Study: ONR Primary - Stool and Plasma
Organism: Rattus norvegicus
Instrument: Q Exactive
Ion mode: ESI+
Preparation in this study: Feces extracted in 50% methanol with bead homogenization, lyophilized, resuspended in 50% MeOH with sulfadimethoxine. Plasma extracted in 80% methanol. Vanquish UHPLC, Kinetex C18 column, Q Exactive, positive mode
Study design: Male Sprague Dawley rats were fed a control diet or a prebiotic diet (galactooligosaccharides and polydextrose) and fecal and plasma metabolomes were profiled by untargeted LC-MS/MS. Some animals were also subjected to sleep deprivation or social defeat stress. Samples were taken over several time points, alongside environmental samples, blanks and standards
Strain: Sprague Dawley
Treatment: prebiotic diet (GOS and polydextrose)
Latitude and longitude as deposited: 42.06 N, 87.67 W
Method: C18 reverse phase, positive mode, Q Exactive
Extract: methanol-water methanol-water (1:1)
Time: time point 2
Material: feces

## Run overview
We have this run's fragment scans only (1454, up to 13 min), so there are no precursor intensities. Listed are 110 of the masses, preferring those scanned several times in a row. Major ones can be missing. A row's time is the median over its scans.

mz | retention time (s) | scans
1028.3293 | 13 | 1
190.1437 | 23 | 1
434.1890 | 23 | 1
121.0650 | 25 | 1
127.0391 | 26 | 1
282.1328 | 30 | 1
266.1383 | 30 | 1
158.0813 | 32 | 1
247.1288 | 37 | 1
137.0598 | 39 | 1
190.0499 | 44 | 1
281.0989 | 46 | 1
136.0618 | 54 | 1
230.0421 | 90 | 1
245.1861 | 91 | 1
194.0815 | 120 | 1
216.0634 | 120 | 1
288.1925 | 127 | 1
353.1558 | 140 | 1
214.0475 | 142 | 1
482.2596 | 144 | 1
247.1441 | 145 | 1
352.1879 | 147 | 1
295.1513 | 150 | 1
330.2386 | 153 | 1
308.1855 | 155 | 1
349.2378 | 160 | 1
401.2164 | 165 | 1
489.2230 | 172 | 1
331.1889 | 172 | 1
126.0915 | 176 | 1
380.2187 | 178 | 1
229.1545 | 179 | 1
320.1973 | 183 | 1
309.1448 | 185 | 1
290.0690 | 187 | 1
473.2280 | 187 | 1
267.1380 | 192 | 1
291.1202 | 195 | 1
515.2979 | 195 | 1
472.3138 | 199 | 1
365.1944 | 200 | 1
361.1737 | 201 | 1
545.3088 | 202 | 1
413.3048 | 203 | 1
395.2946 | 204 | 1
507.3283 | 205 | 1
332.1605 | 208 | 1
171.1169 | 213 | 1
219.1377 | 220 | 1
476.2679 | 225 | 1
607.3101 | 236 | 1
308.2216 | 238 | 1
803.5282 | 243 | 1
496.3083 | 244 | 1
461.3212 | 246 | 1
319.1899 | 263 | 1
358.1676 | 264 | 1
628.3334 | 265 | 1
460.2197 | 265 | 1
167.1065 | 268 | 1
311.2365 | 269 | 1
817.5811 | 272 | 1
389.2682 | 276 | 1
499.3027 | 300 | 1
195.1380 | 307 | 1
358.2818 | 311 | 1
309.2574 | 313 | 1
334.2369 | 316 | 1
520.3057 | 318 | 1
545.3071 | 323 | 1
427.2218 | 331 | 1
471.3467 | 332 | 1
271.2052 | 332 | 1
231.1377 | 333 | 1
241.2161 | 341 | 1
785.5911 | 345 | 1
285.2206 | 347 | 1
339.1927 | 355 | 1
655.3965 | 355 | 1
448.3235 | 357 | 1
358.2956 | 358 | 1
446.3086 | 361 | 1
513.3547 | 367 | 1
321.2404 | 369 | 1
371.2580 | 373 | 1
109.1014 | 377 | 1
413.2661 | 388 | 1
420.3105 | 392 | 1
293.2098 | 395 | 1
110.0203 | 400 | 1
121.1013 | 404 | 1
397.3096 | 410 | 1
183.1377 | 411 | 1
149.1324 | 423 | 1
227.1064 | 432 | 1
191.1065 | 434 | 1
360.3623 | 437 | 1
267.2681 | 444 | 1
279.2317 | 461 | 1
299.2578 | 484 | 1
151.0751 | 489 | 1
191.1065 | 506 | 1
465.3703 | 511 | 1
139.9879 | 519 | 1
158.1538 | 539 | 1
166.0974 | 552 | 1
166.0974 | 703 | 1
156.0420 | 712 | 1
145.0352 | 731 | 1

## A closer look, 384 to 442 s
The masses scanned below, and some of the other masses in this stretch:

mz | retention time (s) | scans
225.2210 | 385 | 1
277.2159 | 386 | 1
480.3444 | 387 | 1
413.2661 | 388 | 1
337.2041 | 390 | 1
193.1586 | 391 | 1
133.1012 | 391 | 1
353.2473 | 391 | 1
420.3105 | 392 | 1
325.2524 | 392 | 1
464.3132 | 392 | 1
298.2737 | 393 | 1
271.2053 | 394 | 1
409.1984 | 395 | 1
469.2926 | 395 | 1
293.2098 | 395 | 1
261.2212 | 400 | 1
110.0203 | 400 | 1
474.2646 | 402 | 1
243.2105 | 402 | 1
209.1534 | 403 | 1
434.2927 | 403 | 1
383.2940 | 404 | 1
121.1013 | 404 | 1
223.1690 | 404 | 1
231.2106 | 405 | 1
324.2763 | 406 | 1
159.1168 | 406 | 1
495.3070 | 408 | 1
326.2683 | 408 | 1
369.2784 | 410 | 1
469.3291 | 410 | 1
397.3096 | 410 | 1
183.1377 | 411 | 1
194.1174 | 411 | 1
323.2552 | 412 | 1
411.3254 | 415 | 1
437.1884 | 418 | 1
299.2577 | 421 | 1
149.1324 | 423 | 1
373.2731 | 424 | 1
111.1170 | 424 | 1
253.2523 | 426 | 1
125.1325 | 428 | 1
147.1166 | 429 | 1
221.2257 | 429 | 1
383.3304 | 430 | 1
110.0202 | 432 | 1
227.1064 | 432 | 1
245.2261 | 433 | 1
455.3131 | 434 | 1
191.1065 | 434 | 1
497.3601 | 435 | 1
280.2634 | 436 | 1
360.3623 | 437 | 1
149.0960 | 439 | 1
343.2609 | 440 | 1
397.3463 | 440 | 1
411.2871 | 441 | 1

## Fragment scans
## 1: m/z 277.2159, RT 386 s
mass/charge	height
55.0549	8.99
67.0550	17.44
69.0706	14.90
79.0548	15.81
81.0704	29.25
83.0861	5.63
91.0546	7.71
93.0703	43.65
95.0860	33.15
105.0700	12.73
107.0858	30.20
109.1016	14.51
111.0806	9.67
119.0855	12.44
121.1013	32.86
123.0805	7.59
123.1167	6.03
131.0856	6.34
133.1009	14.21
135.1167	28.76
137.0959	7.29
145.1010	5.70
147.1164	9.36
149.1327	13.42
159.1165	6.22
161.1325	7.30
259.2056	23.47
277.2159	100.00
Assigned ions: 259.2056 C18H27O+, 135.1167 C10H15+, 107.0858 C8H11+, 95.0860 C7H11+, 93.0703 C7H9+, 81.0704 C6H9+. The ion is C18H29O2+. Estimated probability 1.00.

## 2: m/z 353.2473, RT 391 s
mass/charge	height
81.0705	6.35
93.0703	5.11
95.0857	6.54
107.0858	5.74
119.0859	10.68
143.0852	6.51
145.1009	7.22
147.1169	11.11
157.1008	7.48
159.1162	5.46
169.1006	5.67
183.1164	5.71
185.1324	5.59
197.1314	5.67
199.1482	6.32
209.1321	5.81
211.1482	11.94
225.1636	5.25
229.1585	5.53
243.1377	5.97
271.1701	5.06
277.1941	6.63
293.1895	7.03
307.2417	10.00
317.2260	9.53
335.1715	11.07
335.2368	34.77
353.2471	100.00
Peaks explained: 335.2368 C24H31O+, 211.1482 C16H19+, 147.1169 C11H15+. The ion is C24H33O2+. Estimated probability 1.00. Likely class: Steroids and steroid derivatives.

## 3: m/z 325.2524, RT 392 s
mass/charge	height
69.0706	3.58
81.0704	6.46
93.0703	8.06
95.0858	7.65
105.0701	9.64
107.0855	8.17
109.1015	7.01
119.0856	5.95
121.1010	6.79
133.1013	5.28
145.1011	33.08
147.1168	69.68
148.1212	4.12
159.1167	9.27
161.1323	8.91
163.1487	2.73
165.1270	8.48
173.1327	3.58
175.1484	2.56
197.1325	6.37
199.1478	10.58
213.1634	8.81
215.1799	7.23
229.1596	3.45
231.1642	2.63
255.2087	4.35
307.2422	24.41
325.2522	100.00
The ion is C23H33O+. Estimated probability 0.99.

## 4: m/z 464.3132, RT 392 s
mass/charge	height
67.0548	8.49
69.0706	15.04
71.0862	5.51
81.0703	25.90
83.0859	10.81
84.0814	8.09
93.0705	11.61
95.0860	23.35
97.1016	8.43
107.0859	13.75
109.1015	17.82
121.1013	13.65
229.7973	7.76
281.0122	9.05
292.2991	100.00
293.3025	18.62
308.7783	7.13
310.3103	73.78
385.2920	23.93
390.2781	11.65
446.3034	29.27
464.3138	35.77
Mass differences fit H2O to 446.3034. Peaks explained: 446.3034 C23H45NO5P+, 310.3103 C20H40NO+, 95.0860 C7H11+, 81.0703 C6H9+. The ion is C23H47NO6P+. Estimated probability 1.00.

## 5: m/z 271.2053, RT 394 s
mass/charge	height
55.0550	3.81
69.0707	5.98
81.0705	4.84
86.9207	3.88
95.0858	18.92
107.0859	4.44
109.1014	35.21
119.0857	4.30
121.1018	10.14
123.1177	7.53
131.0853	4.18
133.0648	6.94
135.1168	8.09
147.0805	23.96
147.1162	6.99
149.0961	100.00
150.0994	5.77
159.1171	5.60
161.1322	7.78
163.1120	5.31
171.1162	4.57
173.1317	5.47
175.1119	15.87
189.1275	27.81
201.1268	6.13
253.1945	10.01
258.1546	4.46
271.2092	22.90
Assigned product ions: 149.0961 C10H13O+, 109.1014 C8H13+. The ion is C19H27O+. Estimated probability 1.00.
Ranked candidates for C19H26O [M+H]+: C=C1CCCC2(C)c3ccc(C(C)C)c(O)c3CCC12: 0.05; CC1=CCCC2(C)c3cc(O)c(C(C)C)cc3CCC12: 0.05; something else: 0.90

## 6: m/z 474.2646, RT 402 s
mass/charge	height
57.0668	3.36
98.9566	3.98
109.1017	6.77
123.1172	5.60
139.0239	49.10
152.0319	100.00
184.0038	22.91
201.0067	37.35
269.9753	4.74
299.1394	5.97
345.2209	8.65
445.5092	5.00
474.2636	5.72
Fragments: 152.0319 C5H7NNaO3+, 123.1172 C9H15+, 109.1017 C8H13+. Likely formula C25H41NO4S ([M+Na]+, ion C25H41NNaO4S+). Estimated probability 0.87.
Ranked candidates for C25H41NO4S [M+Na]+: CC(=O)NC(CS(=O)CC=C(C)CCC=C(C)CCC=C(C)CCC=C(C)C)C(=O)O: 0.48; something else: 0.52

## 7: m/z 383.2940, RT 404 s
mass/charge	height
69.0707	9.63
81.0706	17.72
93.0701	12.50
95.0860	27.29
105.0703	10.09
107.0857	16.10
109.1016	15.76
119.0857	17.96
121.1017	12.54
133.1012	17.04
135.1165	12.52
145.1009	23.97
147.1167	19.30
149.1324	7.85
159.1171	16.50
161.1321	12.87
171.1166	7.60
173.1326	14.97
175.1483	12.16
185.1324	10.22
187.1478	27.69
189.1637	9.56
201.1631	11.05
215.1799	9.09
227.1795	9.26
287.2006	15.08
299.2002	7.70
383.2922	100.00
Small ions: 147.1167 C11H15+, 145.1009 C11H13+, 119.0857 C9H11+, 95.0860 C7H11+, 81.0706 C6H9+.

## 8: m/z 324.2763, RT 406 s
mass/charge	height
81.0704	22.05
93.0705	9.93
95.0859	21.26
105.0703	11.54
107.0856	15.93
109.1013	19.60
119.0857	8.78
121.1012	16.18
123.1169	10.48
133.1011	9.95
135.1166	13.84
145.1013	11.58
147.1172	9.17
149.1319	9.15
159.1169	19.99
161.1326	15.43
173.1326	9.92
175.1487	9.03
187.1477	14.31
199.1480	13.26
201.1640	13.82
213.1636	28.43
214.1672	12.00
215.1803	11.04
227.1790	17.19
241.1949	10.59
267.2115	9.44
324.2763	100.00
Best ion formula, uncertain: C24H35+. The selected precursor is its M+1 isotope peak. Estimated probability 0.71.

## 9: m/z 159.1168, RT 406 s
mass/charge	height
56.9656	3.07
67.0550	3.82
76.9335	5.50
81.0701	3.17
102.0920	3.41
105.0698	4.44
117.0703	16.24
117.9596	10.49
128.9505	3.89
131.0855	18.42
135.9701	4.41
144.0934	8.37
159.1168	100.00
The ion is C12H15+. Estimated probability 1.00.

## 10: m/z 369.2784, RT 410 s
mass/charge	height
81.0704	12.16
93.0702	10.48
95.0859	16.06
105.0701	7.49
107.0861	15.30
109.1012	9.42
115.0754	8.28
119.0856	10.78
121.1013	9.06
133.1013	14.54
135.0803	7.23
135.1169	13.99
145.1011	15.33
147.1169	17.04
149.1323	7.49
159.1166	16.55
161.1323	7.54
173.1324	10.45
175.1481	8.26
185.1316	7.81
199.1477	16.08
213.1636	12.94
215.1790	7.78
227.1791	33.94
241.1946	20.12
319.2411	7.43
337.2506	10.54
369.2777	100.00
Peaks explained: 241.1946 C18H25+, 227.1791 C17H23+, 147.1169 C11H15+. Likely formula C25H40O4 ([M+H-2H2O]+, ion C25H37O2+). Estimated probability 0.82. Likely class: Steroids and steroid derivatives.

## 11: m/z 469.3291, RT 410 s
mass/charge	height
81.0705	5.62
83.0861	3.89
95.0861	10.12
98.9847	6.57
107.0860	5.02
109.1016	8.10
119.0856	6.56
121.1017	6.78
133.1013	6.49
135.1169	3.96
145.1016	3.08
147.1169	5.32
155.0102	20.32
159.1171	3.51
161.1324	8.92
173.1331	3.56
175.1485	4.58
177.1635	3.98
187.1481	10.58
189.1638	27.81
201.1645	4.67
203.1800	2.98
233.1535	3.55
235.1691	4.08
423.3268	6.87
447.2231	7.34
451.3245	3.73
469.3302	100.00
Fragment formulas: 189.1638 C14H21+, 187.1481 C14H19+, 161.1324 C12H17+, 95.0861 C7H11+. The ion is C30H45O4+. Estimated probability 1.00.

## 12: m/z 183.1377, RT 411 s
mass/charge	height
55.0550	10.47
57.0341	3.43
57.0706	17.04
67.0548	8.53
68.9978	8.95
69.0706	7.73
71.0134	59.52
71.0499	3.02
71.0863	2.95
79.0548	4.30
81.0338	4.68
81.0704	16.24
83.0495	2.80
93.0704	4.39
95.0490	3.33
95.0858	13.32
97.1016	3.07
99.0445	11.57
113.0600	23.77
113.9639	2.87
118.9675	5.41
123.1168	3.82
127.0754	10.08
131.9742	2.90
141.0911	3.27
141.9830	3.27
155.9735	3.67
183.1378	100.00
Fragment formulas: 113.0600 C6H9O2+, 71.0134 C3H3O2+. The ion is C11H19O2+. Estimated probability 1.00.

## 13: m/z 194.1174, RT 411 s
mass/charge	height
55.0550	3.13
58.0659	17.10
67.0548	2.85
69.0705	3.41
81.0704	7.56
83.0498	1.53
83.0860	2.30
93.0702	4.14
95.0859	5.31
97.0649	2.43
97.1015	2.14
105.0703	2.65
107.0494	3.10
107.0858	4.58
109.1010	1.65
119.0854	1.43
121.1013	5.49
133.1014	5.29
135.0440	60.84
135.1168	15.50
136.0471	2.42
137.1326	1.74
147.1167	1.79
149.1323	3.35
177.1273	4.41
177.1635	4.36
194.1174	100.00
Assigned product ions: 135.1168 C10H15+, 135.0440 C8H7O2+, 133.1014 C10H13+, 95.0859 C7H11+, 81.0704 C6H9+, 58.0659 C3H8N+. The ion is C11H16NO2+. Estimated probability 1.00.

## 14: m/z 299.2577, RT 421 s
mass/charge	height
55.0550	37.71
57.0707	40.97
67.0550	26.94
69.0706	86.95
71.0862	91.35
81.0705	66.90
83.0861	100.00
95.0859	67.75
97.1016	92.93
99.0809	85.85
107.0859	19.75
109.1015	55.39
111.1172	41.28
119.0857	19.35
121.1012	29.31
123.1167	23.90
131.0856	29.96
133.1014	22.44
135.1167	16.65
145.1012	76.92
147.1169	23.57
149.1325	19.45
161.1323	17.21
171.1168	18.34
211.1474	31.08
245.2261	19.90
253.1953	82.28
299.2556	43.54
The ion is C18H35O3+. Estimated probability 1.00.

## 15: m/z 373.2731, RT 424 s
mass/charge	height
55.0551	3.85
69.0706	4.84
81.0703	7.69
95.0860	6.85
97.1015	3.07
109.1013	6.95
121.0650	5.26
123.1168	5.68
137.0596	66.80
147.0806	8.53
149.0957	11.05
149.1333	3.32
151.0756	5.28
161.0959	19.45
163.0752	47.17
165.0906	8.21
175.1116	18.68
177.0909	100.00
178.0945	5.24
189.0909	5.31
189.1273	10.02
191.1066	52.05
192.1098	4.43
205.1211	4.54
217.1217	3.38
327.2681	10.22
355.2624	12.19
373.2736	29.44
Assigned product ions: 191.1066 C12H15O2+, 177.0909 C11H13O2+, 137.0596 C8H9O2+. The ion is C24H37O3+. Estimated probability 0.99.

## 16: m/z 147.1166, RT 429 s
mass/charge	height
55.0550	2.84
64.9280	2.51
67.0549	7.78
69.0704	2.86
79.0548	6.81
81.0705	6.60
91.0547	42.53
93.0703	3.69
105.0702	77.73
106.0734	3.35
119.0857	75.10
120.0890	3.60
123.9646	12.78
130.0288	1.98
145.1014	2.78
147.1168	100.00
Fragments: 119.0857 C9H11+, 105.0702 C8H9+, 91.0547 C7H7+, 81.0705 C6H9+, 79.0548 C6H7+, 67.0549 C5H7+. The ion is C11H15+. Estimated probability 1.00.

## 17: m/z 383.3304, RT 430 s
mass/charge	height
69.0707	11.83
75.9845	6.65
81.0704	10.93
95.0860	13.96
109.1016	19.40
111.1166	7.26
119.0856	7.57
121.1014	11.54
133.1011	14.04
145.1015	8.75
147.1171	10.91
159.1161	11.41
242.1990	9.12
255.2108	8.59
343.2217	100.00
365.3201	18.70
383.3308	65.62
Mass differences fit H2O to 365.3201. The ion is C27H43O+. A better scan would help confirm this. Estimated probability 0.97.

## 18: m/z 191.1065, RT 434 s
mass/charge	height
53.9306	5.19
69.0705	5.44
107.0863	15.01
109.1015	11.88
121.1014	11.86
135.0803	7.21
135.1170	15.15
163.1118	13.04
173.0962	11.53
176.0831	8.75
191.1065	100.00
Fragments: 163.1118 C11H15O+, 135.1170 C10H15+, 107.0863 C8H11+. The ion is C12H15O2+. Estimated probability 1.00.

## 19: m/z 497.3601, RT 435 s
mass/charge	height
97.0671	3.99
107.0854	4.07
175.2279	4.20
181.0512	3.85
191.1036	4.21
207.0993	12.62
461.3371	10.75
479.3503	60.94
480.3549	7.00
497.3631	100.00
Assigned product ions: 479.3503 C30H48NaO3+, 207.0993 C10H16NaO3+, 191.1036 C10H16NaO2+, 107.0854 C8H11+. Likely formula C30H50O4 ([M+Na]+, ion C30H50NaO4+). Estimated probability 0.95. Likely class: Prenol lipids.
Ranked candidates for C30H50O4 [M+Na]+: Isoiridogermanal, CC(C)=CCCC(C)=CCC(O)C(C)=CCCC1(C)C(CCCO)C(=C(C)C=O)CCC1(C)O: 0.08; CC(C)=CCCC(C)=CC(O)CC(C)=CCCC1(C)C(CCCO)C(=C(C)C=O)CCC1(C)O: 0.05; something else: 0.87

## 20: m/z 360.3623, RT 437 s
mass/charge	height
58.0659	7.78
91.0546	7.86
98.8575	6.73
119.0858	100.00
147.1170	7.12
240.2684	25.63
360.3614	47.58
Assigned product ions: 240.2684 C16H34N+, 147.1170 C11H15+, 119.0858 C9H11+, 91.0546 C7H7+, 58.0659 C3H8N+. The ion is C25H46N+. Estimated probability 1.00.

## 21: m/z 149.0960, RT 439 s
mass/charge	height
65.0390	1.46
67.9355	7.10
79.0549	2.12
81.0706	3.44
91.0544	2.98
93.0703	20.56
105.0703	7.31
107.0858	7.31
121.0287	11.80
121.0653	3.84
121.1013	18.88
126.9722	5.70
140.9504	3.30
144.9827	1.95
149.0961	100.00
Assigned product ions: 105.0703 C8H9+, 93.0703 C7H9+. The ion is C10H13O+. Estimated probability 1.00.

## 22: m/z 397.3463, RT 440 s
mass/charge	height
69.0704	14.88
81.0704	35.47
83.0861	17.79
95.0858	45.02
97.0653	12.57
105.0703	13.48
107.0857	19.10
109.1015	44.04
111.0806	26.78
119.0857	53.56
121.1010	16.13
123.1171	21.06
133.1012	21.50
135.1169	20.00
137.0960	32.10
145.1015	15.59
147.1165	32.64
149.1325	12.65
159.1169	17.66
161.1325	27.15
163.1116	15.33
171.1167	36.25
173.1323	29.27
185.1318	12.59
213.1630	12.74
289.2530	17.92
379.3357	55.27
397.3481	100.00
Fragments: 379.3357 C28H43+, 119.0857 C9H11+, 109.1015 C8H13+, 95.0858 C7H11+. The ion is C28H45O+. Estimated probability 1.00.

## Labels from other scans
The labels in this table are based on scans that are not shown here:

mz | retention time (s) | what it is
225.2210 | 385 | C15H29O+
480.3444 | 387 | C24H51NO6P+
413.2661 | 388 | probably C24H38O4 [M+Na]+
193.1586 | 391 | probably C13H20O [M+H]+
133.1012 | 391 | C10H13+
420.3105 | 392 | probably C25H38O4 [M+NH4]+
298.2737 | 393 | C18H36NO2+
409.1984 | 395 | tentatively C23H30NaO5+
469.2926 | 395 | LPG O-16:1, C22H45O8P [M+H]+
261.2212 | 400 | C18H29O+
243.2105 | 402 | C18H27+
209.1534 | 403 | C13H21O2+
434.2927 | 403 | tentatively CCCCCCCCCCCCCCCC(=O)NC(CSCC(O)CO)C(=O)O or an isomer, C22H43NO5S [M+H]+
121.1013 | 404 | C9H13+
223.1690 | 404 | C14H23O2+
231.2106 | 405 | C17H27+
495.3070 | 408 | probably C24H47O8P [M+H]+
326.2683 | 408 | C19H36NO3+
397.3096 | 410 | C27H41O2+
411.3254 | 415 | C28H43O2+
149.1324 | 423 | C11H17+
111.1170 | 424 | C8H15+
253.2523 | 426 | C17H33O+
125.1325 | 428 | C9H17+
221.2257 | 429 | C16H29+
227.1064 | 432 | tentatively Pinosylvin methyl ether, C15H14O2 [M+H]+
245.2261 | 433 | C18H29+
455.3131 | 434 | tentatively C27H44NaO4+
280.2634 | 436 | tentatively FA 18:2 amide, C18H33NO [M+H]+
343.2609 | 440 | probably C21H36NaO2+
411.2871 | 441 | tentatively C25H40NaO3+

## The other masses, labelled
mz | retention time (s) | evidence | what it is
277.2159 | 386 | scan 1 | C18H29O2+
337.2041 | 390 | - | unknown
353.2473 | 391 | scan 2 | C24H33O2+
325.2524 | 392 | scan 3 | C23H33O+
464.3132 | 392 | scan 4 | C23H47NO6P+
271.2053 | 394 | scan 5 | C19H27O+
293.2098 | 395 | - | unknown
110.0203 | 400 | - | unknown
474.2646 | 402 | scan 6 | probably C25H41NO4S [M+Na]+
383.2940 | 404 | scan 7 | unknown
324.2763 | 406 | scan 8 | perhaps an isotope peak of C24H35+
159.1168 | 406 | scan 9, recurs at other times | C12H15+ (perhaps background, or a peak's tail)
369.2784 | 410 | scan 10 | probably C25H40O4 [M+H-2H2O]+
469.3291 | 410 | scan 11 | C30H45O4+
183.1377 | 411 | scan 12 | C11H19O2+
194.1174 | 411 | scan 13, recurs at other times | C11H16NO2+ (perhaps background, or a peak's tail)
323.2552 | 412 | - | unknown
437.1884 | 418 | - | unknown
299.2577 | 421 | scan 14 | C18H35O3+
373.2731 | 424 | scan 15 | C24H37O3+
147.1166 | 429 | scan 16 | C11H15+
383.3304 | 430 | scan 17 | probably C27H43O+
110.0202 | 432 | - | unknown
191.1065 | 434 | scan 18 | C12H15O2+
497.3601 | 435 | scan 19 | probably C30H50O4 [M+Na]+
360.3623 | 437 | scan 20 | C25H46N+
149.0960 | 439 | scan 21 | C10H13O+
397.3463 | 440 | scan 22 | C28H45O+